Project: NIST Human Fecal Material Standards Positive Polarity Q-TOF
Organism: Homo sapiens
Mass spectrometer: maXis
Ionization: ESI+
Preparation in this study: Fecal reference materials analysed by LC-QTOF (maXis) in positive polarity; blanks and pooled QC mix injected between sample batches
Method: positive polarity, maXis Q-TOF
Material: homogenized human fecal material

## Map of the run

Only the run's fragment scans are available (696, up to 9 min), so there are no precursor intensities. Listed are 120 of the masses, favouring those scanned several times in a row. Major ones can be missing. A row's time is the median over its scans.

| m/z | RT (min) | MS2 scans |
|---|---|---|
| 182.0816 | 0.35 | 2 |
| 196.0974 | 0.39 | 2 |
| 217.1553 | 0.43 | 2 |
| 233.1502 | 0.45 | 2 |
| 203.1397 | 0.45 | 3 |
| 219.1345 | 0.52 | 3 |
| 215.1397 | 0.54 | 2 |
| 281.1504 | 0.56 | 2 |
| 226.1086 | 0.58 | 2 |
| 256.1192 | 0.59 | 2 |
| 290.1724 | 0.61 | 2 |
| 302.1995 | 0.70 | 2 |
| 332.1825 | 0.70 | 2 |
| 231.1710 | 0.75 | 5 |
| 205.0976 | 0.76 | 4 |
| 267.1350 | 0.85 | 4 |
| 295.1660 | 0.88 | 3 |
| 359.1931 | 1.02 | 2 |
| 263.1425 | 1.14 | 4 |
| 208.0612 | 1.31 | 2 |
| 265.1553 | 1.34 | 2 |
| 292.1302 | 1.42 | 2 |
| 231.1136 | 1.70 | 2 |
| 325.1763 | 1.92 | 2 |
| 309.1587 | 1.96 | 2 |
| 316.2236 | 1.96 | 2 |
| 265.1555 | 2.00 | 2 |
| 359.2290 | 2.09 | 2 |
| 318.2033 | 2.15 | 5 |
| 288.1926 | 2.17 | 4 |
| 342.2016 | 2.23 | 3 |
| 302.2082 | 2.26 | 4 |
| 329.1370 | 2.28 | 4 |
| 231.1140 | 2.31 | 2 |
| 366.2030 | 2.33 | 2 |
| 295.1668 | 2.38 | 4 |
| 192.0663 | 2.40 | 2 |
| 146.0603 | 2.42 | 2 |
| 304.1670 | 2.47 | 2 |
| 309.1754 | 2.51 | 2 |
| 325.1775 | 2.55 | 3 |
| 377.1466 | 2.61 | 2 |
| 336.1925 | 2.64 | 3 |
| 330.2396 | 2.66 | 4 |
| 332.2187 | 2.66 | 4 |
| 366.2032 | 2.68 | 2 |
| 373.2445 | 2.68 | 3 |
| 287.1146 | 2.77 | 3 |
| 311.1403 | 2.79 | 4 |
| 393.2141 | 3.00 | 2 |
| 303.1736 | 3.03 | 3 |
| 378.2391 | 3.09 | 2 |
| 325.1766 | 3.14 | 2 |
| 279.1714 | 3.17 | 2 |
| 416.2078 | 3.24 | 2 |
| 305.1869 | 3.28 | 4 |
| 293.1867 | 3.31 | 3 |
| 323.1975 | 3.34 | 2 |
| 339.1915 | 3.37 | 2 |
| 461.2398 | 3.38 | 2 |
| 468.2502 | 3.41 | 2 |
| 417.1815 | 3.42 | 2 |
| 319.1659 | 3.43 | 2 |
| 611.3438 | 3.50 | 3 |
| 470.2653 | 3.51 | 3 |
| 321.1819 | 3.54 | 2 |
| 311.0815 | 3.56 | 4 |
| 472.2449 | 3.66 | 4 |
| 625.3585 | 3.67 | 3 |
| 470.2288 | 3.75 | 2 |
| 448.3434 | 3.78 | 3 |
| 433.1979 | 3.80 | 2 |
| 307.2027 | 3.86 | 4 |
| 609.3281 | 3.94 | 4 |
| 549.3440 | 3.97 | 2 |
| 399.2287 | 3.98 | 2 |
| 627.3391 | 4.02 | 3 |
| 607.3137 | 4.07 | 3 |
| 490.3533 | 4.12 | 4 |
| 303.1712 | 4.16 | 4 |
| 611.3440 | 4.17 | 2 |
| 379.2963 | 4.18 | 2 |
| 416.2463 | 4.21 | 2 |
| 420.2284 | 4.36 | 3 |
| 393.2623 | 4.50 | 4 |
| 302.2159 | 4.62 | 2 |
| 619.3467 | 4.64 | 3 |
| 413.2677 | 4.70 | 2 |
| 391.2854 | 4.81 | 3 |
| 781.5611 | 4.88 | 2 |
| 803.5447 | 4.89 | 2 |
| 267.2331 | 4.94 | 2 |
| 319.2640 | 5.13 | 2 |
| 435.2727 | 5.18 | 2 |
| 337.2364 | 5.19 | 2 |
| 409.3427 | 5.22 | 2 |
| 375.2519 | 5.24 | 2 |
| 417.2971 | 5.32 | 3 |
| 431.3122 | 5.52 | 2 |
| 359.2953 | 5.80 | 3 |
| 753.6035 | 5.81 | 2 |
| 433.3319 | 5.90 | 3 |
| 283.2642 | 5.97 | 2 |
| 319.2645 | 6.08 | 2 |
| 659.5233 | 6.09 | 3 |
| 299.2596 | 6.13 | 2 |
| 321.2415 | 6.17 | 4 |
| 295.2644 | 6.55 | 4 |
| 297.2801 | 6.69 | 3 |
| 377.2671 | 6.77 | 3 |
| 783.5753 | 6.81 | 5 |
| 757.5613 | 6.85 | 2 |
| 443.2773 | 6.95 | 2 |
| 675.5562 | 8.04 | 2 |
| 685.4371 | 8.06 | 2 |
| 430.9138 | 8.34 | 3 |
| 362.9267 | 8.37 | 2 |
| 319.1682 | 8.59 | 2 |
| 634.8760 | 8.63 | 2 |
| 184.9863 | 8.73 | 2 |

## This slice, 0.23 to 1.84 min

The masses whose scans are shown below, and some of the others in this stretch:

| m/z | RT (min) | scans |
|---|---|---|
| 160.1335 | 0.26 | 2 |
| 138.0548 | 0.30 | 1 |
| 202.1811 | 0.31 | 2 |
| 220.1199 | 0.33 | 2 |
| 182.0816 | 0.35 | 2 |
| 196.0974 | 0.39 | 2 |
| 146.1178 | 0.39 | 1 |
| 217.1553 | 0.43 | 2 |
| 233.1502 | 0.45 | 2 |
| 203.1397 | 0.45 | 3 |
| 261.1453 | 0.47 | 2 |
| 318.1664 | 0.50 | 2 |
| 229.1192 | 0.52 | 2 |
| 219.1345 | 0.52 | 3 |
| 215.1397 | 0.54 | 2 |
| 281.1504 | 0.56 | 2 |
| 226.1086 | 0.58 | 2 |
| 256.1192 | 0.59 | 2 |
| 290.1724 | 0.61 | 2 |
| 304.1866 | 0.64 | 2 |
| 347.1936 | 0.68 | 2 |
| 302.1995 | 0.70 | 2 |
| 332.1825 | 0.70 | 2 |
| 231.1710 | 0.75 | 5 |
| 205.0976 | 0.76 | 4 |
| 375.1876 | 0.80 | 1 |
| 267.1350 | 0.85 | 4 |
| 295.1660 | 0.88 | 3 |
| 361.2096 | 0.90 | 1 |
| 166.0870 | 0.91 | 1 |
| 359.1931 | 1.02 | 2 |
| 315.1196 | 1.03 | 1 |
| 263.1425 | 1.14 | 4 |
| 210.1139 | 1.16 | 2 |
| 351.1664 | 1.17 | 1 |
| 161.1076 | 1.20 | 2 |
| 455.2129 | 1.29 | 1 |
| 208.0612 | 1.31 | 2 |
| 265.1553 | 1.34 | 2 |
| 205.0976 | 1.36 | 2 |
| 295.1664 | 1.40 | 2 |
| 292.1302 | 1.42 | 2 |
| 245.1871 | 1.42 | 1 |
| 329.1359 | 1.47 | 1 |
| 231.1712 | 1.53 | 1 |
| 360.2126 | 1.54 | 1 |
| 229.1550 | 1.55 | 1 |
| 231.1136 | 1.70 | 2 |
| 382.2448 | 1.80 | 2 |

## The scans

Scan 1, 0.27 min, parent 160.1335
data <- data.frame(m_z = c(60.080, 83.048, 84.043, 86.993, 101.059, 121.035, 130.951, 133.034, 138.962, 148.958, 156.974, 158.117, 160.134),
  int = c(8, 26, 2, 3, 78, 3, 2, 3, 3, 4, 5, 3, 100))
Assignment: Composition C8H18NO2+; not identified further.
Annotated peaks: m/z 60.080 C3H10N+ (C5H8O2 lost); m/z 83.048 C5H7O+; m/z 101.059 C5H9O2+ (C3H9N lost); m/z 160.134 C8H18NO2+ precursor

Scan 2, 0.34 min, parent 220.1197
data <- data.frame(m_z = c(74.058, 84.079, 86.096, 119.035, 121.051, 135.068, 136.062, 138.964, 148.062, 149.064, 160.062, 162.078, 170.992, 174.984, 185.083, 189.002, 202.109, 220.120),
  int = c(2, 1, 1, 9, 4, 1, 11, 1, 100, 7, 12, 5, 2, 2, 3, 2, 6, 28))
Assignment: Composition C10H14N5O+; not identified further.
Annotated peaks: m/z 119.035 C5H3N4+ (C5H11NO lost); m/z 136.062 C5H6N5+ (C5H8O lost); m/z 148.062 C6H6N5+ (C4H8O lost); m/z 160.062 C7H6N5+ (C3H8O lost); m/z 202.109 C10H12N5+ (H2O lost); m/z 220.120 C10H14N5O+ precursor

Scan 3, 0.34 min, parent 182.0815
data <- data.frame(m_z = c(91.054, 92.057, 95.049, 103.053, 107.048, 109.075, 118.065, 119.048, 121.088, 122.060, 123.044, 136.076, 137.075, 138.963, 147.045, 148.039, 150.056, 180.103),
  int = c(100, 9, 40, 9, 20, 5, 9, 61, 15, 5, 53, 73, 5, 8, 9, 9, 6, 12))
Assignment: [M+H]+ of C9H11NO3. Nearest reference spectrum Tyrosine, NC(Cc1ccc(O)cc1)C(=O)O; the fit is partial, so an isomer is as likely.
Annotated peaks: m/z 91.054 C7H7+ (C2H5NO3 lost); m/z 95.049 C6H7O+ (C3H5NO2 lost); m/z 107.048 C7H7O+ (C2H5NO2 lost); m/z 118.065 C8H8N+ (CH2O2 + H2O lost); m/z 119.048 C8H7O+ (CH5NO2 lost); m/z 123.044 C7H7O2+ (C2H5NO lost); m/z 136.076 C8H10NO+ (CH2O2 lost)

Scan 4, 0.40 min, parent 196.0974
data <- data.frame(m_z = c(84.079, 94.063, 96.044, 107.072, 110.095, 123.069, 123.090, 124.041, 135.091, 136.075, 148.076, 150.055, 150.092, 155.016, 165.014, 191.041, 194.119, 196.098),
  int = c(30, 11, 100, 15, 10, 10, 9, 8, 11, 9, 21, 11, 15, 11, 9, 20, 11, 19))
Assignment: C10H14NO3+; most likely C10H13NO3 as [M+H]+. No structure assigned.
Annotated peaks: m/z 96.044 C5H6NO+ (C5H8O2 lost); m/z 107.072 C7H9N+•; m/z 110.095 C7H12N+ (C3H2O3 lost); m/z 136.075 C8H10NO+ (C2H4O2 lost); m/z 148.076 C9H10NO+ (CH4O2 lost); m/z 150.055 C8H8NO2+ (C2H6O lost); m/z 196.098 C10H14NO3+ precursor

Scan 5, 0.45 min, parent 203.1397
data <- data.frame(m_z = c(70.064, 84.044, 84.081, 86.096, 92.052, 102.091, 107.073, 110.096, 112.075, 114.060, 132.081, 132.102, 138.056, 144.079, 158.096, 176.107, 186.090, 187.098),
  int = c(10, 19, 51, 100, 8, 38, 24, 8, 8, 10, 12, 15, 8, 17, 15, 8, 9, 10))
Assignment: Composition C9H19N2O3+; not identified further.
Annotated peaks: m/z 84.044 C4H6NO+ (C5H13NO2 lost); m/z 84.081 C5H10N+ (C4H9NO3 lost); m/z 86.096 C5H12N+ (C4H7NO3 lost); m/z 102.091 C5H12NO+ (C4H7NO2 lost); m/z 107.073 C7H9N+•; m/z 110.096 C7H12N+ (C2H7NO3 lost); m/z 112.075 C6H10NO+ (C3H9NO2 lost); m/z 132.081 C9H10N+; m/z 132.102 C6H14NO2+ (C3H5NO lost)

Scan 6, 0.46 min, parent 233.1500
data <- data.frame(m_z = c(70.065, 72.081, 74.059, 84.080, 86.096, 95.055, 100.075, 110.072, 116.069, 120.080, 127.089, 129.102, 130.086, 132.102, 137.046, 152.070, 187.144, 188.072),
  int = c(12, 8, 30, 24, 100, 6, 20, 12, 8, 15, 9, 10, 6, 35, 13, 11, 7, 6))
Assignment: C10H21N2O4+; most likely C10H20N2O4 as [M+H]+. No structure assigned.
Annotated peaks: m/z 70.065 C4H8N+ (C6H13NO4 lost); m/z 72.081 C4H10N+ (C6H11NO4 lost); m/z 74.059 C3H8NO+ (C7H13NO3 lost); m/z 84.080 C5H10N+ (C5H11NO4 lost); m/z 86.096 C5H12N+ (C5H9NO4 lost); m/z 100.075 C5H10NO+ (C5H11NO3 lost); m/z 129.102 C6H13N2O+ (C4H8O3 lost); m/z 130.086 C6H12NO2+ (C4H9NO2 lost); m/z 132.102 C6H14NO2+ (C4H7NO2 lost); m/z 152.070 C8H10NO2+; m/z 187.144 C9H19N2O2+ (CH2O2 lost)

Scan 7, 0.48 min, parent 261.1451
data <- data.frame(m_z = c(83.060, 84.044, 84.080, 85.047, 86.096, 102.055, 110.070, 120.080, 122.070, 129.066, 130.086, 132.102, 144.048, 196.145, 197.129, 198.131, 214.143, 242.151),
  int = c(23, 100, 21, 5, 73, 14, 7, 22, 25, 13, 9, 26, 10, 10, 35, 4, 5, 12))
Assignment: C11H21N2O5+; most likely C11H20N2O5 as [M+H]+. No structure assigned.
Structure candidates for C11H20N2O5 [M+H]+, most likely first: Glu-Leu, CC(C)CC(NC(=O)C(N)CCC(=O)O)C(=O)O, p=0.50; glutamylisoleucine, CCC(C)C(NC(=O)C(N)CCC(=O)O)C(=O)O, p=0.04; not listed, p=0.46
Annotated peaks: m/z 83.060 C4H7N2+ (C7H14O5 lost); m/z 84.044 C4H6NO+ (C7H15NO4 lost); m/z 86.096 C5H12N+ (C6H9NO5 lost); m/z 102.055 C4H8NO2+ (C7H13NO3 lost); m/z 129.066 C5H9N2O2+ (C6H12O3 lost); m/z 130.086 C6H12NO2+ (C5H9NO3 lost); m/z 132.102 C6H14NO2+ (C5H7NO3 lost); m/z 197.129 C10H17N2O2+ (CH2O2 + H2O lost)

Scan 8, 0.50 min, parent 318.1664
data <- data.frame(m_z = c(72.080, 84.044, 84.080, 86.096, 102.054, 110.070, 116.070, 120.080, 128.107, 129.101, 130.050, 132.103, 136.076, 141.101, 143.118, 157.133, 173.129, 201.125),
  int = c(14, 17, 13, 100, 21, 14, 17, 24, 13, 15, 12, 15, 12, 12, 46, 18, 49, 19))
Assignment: C13H24N3O6+; most likely C13H23N3O6 as [M+H]+. No structure assigned.
Annotated peaks: m/z 84.044 C4H6NO+; m/z 84.080 C5H10N+; m/z 86.096 C5H12N+; m/z 102.054 C4H8NO2+; m/z 110.070 C5H8N3+; m/z 116.070 C5H10NO2+; m/z 128.107 C7H14NO+ (C6H10N2O5 lost); m/z 129.101 C6H13N2O+ (C7H11NO5 lost); m/z 130.050 C5H8NO3+ (C8H16N2O3 lost); m/z 136.076 C8H10NO+ (C5H14N2O5 lost); m/z 141.101 C7H13N2O+ (C6H11NO5 lost); m/z 143.118 C7H15N2O+ (C6H9NO5 lost); m/z 157.133 C8H17N2O+ (C5H7NO5 lost); m/z 173.129 C8H17N2O2+ (C5H7NO4 lost); m/z 201.125 C12H15N3+•

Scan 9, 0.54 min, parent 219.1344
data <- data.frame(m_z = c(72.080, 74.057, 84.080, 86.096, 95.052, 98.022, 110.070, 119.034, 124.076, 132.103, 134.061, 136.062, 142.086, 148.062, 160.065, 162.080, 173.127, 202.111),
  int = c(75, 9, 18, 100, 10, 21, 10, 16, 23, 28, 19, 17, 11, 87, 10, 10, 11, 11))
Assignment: C9H19N2O4+; most likely C9H18N2O4 as [M+H]+. No structure assigned. Class: Carboxylic acids and derivatives.
Structure candidates for C9H18N2O4 [M+H]+, most likely first: Leu-Ser, CC(C)CC(N)C(=O)NC(CO)C(=O)O, p=0.06; Serylleucine, CC(C)CC(NC(=O)C(N)CO)C(=O)O, p=0.05; Ser-Ile, CCC(C)C(NC(=O)C(N)CO)C(=O)O, p=0.04; not listed, p=0.85
Annotated peaks: m/z 72.080 C4H10N+ (C5H9NO4 lost); m/z 84.080 C5H10N+ (C4H9NO4 lost); m/z 86.096 C5H12N+ (C4H7NO4 lost); m/z 119.034 C4H7O4+ (C5H12N2 lost); m/z 124.076 C7H10NO+; m/z 134.061 C8H8NO+; m/z 136.062 C7H8N2O+•; m/z 142.086 C7H12NO2+ (C2H7NO2 lost); m/z 173.127 C8H17N2O2+ (CH2O2 lost)

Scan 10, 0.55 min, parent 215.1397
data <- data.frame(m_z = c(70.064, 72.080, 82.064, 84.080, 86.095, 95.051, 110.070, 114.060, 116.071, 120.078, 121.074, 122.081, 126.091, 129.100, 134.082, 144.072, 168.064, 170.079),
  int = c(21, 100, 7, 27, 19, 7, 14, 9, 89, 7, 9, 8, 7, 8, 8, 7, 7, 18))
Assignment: C10H19N2O3+; most likely C10H18N2O3 as [M+H]+. No structure assigned. Class: Carboxylic acids and derivatives.
Annotated peaks: m/z 70.064 C4H8N+ (C6H11NO3 lost); m/z 72.080 C4H10N+ (C6H9NO3 lost); m/z 82.064 C5H8N+ (C5H11NO3 lost); m/z 84.080 C5H10N+ (C5H9NO3 lost); m/z 86.095 C5H12N+ (C5H7NO3 lost); m/z 116.071 C5H10NO2+ (C5H9NO lost); m/z 122.081 C4H12NO3+ (C6H7N lost); m/z 126.091 C7H12NO+ (C3H7NO2 lost); m/z 134.082 C5H12NO3+ (C5H7N lost)

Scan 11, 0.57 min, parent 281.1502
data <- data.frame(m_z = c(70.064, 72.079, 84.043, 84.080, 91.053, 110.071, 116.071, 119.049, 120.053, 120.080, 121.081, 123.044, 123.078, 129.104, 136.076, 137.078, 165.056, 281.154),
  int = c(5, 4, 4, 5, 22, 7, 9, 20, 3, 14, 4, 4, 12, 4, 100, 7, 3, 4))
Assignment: Formula C14H20N2O4, ion [M+H]+. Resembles Tyrosyl-Valine (CC(C)C(NC(=O)C(N)Cc1ccc(O)cc1)C(=O)O) but not peak for peak; possibly an isomer.
Annotated peaks: m/z 70.064 C4H8N+; m/z 91.053 C7H7+ (C7H14N2O4 lost); m/z 116.071 C5H10NO2+ (C9H11NO2 lost); m/z 119.049 C8H7O+ (C6H14N2O3 lost); m/z 136.076 C8H10NO+ (C6H11NO3 lost)

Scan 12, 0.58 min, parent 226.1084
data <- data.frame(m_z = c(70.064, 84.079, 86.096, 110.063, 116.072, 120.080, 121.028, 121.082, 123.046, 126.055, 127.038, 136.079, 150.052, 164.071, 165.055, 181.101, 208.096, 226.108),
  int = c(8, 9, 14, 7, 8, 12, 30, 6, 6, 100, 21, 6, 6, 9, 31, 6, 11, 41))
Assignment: C11H16NO4+; most likely C11H15NO4 as [M+H]+. No structure assigned.
Annotated peaks: m/z 70.064 C4H8N+ (C7H8O4 lost); m/z 86.096 C5H12N+ (C6H4O4 lost); m/z 121.028 C7H5O2+ (C4H11NO2 lost); m/z 126.055 C6H8NO2+ (C5H8O2 lost); m/z 127.038 C6H7O3+ (C5H9NO lost); m/z 164.071 C9H10NO2+ (C2H6O2 lost); m/z 165.055 C9H9O3+ (C2H7NO lost); m/z 208.096 C11H14NO3+ (H2O lost); m/z 226.108 C11H16NO4+ precursor

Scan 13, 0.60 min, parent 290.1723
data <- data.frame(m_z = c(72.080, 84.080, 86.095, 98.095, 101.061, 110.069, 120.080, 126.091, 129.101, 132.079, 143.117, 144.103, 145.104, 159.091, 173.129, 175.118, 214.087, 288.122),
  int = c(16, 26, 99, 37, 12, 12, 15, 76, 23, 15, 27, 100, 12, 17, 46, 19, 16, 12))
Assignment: C12H24N3O5+; most likely C12H23N3O5 as [M+H]+. No structure assigned.
Annotated peaks: m/z 72.080 C4H10N+; m/z 84.080 C5H10N+; m/z 86.095 C5H12N+; m/z 101.061 C5H9O2+ (C7H15N3O3 lost); m/z 126.091 C7H12NO+ (C5H12N2O4 lost); m/z 129.101 C6H13N2O+ (C6H11NO4 lost); m/z 143.117 C7H15N2O+ (C5H9NO4 lost); m/z 144.103 C7H14NO2+ (C5H10N2O3 lost); m/z 159.091 C10H11N2+; m/z 173.129 C8H17N2O2+ (C4H7NO3 lost)

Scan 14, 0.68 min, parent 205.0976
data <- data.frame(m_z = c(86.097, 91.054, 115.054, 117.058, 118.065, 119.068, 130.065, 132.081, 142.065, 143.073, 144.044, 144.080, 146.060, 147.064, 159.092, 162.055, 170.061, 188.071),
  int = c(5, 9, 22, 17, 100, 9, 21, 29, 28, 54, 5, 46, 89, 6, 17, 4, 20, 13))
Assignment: C11H12N2O2, seen as [M+H]+. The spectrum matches Tryptophan, NC(Cc1c[nH]c2ccccc12)C(=O)O (MSI level 2).
Annotated peaks: m/z 91.054 C7H7+ (C4H6N2O2 lost); m/z 115.054 C9H7+ (C2H6N2O2 lost); m/z 117.058 C8H7N+•; m/z 118.065 C8H8N+ from *c1c[nH]c2ccccc12; m/z 130.065 C9H8N+ indolylmethyl (quinolinium); m/z 132.081 C9H10N+ from *Cc1c[nH]c2ccccc12; m/z 142.065 C10H8N+ (CH5NO2 lost); m/z 143.073 C10H9N+•; m/z 144.080 C10H10N+ (CH3NO2 lost); m/z 146.060 C9H8NO+ (C2H5NO lost); m/z 159.092 C10H11N2+ tryptophan immonium; m/z 170.061 C11H8NO+ (H2O + NH3 lost); m/z 188.071 C11H10NO2+ (NH3 lost)

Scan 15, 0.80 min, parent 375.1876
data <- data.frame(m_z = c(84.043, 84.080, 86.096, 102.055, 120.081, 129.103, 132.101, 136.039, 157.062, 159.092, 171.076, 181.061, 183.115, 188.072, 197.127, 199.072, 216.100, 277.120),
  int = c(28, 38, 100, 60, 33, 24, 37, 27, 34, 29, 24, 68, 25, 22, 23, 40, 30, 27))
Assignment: C15H27N4O7+; most likely C15H26N4O7 as [M+H]+. No structure assigned.
Structure candidates for C15H26N4O7 [M+H]+, most likely first: Glu-Asn-Leu, CC(C)CC(NC(=O)C(CC(N)=O)NC(=O)C(N)CCC(=O)O)C(=O)O, p=0.07; Asn-Glu-Ile, CCC(C)C(NC(=O)C(CCC(=O)O)NC(=O)C(N)CC(N)=O)C(=O)O, p=0.07; not listed, p=0.86
Annotated peaks: m/z 84.080 C5H10N+; m/z 86.096 C5H12N+; m/z 102.055 C4H8NO2+; m/z 129.103 C6H13N2O+; m/z 132.101 C6H14NO2+; m/z 136.039 C7H6NO2+; m/z 159.092 C10H11N2+; m/z 171.076 C7H11N2O3+; m/z 181.061 C8H9N2O3+ (C7H18N2O4 lost); m/z 197.127 C10H17N2O2+ (C5H10N2O5 lost); m/z 199.072 C11H9N3O+•

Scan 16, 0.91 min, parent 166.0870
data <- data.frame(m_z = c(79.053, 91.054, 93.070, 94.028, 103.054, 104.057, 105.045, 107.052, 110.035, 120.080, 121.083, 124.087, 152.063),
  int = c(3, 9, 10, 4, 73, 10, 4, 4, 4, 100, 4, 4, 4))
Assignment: C9H11NO2, seen as [M+H]+. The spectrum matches Phenylalanine, NC(Cc1ccccc1)C(=O)O (MSI level 2).
Annotated peaks: m/z 79.053 C6H7+ from *c1ccccc1; m/z 91.054 C7H7+ benzyl/tropylium; m/z 93.070 C7H9+ from *Cc1ccccc1; m/z 103.054 C8H7+ (CH5NO2 lost)

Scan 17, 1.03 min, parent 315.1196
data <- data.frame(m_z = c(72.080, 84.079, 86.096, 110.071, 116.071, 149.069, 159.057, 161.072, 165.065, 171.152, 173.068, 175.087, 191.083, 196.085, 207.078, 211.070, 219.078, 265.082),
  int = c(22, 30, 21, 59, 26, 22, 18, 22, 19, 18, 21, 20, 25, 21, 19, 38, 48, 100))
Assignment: C13H19N2O7+; most likely C13H18N2O7 as [M+H]+. No structure assigned.
Annotated peaks: m/z 72.080 C4H10N+; m/z 86.096 C5H12N+; m/z 116.071 C5H10NO2+ (C8H9NO5 lost); m/z 165.065 C8H9N2O2+ (C5H10O5 lost); m/z 175.087 C10H11N2O+ (C3H8O6 lost); m/z 196.085 C9H12N2O3+•; m/z 211.070 C9H11N2O4+ (C4H8O3 lost); m/z 219.078 C11H11N2O3+; m/z 265.082 C12H13N2O5+

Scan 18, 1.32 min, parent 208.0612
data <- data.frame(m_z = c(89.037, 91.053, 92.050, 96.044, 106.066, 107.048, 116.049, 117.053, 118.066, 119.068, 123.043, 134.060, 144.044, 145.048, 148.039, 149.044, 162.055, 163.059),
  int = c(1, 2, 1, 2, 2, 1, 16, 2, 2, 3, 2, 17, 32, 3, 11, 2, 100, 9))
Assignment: C10H10NO4+; most likely C10H9NO4 as [M+H]+. No structure assigned.
Structure candidates for C10H9NO4 [M+H]+, most likely first: 2-(7-hydroxy-2-oxo-1,3-dihydroindol-3-yl)acetic acid, O=C(O)CC1C(=O)Nc2c(O)cccc21, p=0.14; 2-(6-hydroxy-2-oxo-1,3-dihydroindol-3-yl)acetic acid, O=C(O)CC1C(=O)Nc2cc(O)ccc21, p=0.05; 2-(5-hydroxy-2-oxo-1,3-dihydroindol-3-yl)acetic acid, O=C(O)CC1C(=O)Nc2ccc(O)cc21 (in silico), p=0.03; not listed, p=0.78
Annotated peaks: m/z 116.049 C8H6N+ (C2H4O4 lost); m/z 134.060 C8H8NO+ (C2H2O3 lost); m/z 144.044 C9H6NO+ (CH2O2 + H2O lost); m/z 148.039 C8H6NO2+ (C2H4O2 lost); m/z 162.055 C9H8NO2+ (CH2O2 lost)

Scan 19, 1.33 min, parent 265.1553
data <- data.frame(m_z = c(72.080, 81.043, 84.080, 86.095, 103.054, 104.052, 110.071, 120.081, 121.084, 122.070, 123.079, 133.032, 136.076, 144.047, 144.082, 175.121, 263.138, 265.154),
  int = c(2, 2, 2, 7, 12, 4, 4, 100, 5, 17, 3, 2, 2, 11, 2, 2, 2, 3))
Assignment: C14H21N2O3+; most likely C14H20N2O3 as [M+H]+. No structure assigned.
Structure candidates for C14H20N2O3 [M+H]+, most likely first: Phenylalanylvaline, CC(C)C(NC(=O)C(N)Cc1ccccc1)C(=O)O, p=0.17; Valylphenylalanine, CC(C)C(N)C(=O)NC(Cc1ccccc1)C(=O)O, p=0.04; not listed, p=0.79
Annotated peaks: m/z 86.095 C5H12N+ (C9H9NO3 lost); m/z 103.054 C8H7+ (C6H14N2O3 lost); m/z 265.154 C14H21N2O3+ precursor

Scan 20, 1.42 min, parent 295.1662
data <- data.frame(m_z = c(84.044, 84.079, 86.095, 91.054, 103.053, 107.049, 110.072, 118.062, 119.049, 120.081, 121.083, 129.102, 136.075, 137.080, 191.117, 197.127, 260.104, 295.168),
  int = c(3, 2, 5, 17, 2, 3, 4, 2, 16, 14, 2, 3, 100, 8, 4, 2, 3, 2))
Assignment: [M+H]+ of C15H22N2O4: H-Tyr-Leu-OH, CC(C)CC(NC(=O)C(N)Cc1ccc(O)cc1)C(=O)O, or an isomer much like it.
Structure candidates for C15H22N2O4 [M+H]+, most likely first: H-Tyr-Leu-OH, CC(C)CC(NC(=O)C(N)Cc1ccc(O)cc1)C(=O)O, p=0.39; H-Tyr-Ile-OH, CCC(C)C(NC(=O)C(N)Cc1ccc(O)cc1)C(=O)O, p=0.09; not listed, p=0.52
Annotated peaks: m/z 91.054 C7H7+; m/z 119.049 C8H7O+ (C7H16N2O3 lost); m/z 136.075 C8H10NO+ (C7H13NO3 lost); m/z 295.168 C15H23N2O4+ precursor

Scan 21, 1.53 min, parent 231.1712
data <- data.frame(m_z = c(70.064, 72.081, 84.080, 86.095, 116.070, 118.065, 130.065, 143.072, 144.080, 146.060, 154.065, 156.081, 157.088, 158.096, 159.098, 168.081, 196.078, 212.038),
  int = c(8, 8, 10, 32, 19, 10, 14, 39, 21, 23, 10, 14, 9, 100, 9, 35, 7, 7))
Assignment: Ion formula probably C11H23N2O3+. This scan alone may not settle the call. Some main peaks are unassigned, so the spectrum may be mixed.

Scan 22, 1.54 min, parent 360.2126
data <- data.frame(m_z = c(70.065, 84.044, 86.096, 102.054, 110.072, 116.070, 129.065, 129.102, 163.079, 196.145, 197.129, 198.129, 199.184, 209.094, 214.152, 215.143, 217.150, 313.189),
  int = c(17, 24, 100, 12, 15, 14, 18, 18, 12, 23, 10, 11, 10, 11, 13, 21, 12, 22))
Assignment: C16H30N3O6+; most likely C16H29N3O6 as [M+H]+. No structure assigned. This scan alone may not settle the call.
Structure candidates for C16H29N3O6 [M+H]+, most likely first: Leu-Glu-Val, CC(C)CC(N)C(=O)NC(CCC(=O)O)C(=O)NC(C(=O)O)C(C)C, p=0.10; Ile-Glu-Val, CCC(C)C(N)C(=O)NC(CCC(=O)O)C(=O)NC(C(=O)O)C(C)C, p=0.05; Leu-Leu-Asp, CC(C)CC(N)C(=O)NC(CC(C)C)C(=O)NC(CC(=O)O)C(=O)O, p=0.03; not listed, p=0.82
Annotated peaks: m/z 70.065 C4H8N+; m/z 84.044 C4H6NO+; m/z 86.096 C5H12N+; m/z 102.054 C4H8NO2+; m/z 110.072 C5H8N3+; m/z 116.070 C5H10NO2+; m/z 129.065 C5H9N2O2+; m/z 129.102 C6H13N2O+; m/z 196.145 C10H18N3O+ (C6H12O5 lost); m/z 197.129 C10H17N2O2+ (C6H13NO4 lost); m/z 198.129 C14H16N+; m/z 215.143 C15H19O+

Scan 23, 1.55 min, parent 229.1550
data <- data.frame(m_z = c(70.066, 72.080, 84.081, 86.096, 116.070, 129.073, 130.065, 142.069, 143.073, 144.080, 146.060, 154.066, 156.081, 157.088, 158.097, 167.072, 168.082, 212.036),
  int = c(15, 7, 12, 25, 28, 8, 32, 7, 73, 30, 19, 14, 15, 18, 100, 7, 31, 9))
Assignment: C11H21N2O3+; most likely C11H20N2O3 as [M+H]+. No structure assigned. This scan alone may not settle the call.
Structure candidates for C11H20N2O3 [M+H]+, most likely first: Leucylproline, CC(C)CC(N)C(=O)N1CCCC1C(=O)O, p=0.12; not listed, p=0.88
Annotated peaks: m/z 70.066 C4H8N+ (C7H13NO3 lost); m/z 72.080 C4H10N+ (C7H11NO3 lost); m/z 84.081 C5H10N+ (C6H11NO3 lost); m/z 86.096 C5H12N+ (C6H9NO3 lost); m/z 116.070 C5H10NO2+ (C6H11NO lost); m/z 130.065 C9H8N+; m/z 143.073 C10H9N+•; m/z 144.080 C10H10N+; m/z 157.088 C11H11N+•; m/z 158.097 C11H12N+

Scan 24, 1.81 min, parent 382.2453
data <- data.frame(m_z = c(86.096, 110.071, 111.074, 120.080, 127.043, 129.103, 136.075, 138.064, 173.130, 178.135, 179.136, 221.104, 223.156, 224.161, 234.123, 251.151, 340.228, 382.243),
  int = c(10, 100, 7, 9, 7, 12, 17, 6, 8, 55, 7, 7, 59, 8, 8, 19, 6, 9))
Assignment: [M+H]+ of C18H31N5O4; a weak lead is CCC(C)C(NC(=O)C(Cc1cnc[nH]1)NC(=O)C(N)CC(C)C)C(=O)O or something close to it. Class: Polypeptides.
Annotated peaks: m/z 86.096 C5H12N+; m/z 110.071 C5H8N3+; m/z 129.103 C6H13N2O+; m/z 136.075 C8H10NO+; m/z 178.135 C12H18O+•; m/z 223.156 C11H19N4O+ (C7H13NO3 lost); m/z 234.123 C12H16N3O2+ (C6H16N2O2 lost); m/z 382.243 C18H32N5O4+ precursor

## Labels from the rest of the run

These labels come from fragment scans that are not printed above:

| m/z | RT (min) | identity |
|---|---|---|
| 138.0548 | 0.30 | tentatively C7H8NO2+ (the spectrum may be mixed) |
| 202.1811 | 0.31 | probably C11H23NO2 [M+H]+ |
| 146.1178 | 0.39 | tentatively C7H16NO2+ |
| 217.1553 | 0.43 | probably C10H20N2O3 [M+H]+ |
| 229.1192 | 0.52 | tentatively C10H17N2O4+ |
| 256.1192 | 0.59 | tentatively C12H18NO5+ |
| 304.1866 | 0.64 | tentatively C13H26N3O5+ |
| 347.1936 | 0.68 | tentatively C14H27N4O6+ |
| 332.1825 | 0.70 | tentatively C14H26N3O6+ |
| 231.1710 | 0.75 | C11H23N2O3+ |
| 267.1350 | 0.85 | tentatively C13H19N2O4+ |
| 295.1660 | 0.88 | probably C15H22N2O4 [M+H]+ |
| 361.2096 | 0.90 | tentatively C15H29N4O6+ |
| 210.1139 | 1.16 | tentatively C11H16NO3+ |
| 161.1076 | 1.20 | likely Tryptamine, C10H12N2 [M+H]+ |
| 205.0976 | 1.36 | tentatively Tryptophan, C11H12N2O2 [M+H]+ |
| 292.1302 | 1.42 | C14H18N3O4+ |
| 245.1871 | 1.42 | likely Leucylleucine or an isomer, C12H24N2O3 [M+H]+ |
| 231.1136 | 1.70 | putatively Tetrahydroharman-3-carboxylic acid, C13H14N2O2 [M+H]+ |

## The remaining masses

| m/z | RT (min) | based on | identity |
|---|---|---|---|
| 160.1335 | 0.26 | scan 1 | C8H18NO2+ |
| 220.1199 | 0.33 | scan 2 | C10H14N5O+ |
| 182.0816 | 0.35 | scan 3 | tentatively Tyrosine or an isomer, C9H11NO3 [M+H]+ |
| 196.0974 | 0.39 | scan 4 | probably C10H13NO3 [M+H]+ |
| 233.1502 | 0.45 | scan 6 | probably C10H20N2O4 [M+H]+ |
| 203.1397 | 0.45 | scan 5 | C9H19N2O3+ |
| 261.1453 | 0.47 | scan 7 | probably C11H20N2O5 [M+H]+ |
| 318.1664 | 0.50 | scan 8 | probably C13H23N3O6 [M+H]+ |
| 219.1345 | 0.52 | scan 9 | probably C9H18N2O4 [M+H]+ |
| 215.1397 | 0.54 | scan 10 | probably C10H18N2O3 [M+H]+ |
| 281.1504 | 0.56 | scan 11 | tentatively Tyrosyl-Valine or an isomer, C14H20N2O4 [M+H]+ |
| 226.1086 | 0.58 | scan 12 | probably C11H15NO4 [M+H]+ |
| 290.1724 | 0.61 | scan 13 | probably C12H23N3O5 [M+H]+ |
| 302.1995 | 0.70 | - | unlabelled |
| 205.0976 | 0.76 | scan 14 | putatively Tryptophan, C11H12N2O2 [M+H]+ |
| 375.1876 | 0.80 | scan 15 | probably C15H26N4O7 [M+H]+ |
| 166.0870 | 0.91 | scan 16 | putatively Phenylalanine, C9H11NO2 [M+H]+ |
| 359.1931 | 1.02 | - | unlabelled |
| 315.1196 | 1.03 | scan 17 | probably C13H18N2O7 [M+H]+ |
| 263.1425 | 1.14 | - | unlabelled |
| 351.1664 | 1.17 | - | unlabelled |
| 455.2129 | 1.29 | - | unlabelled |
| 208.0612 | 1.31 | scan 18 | probably C10H9NO4 [M+H]+ |
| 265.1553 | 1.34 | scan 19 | probably C14H20N2O3 [M+H]+ |
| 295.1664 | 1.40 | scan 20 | H-Tyr-Leu-OH or an isomer, C15H22N2O4 [M+H]+ |
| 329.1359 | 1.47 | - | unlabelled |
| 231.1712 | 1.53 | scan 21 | tentatively C11H23N2O3+ (the spectrum may be mixed) |
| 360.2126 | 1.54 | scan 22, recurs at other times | probably C16H29N3O6 [M+H]+ (perhaps background, or a peak's tail) |
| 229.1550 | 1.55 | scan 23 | probably C11H20N2O3 [M+H]+ |
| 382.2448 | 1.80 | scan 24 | tentatively CCC(C)C(NC(=O)C(Cc1cnc[nH]1)NC(=O)C(N)CC(C)C)C(=O)O or an isomer, C18H31N5O4 [M+H]+ |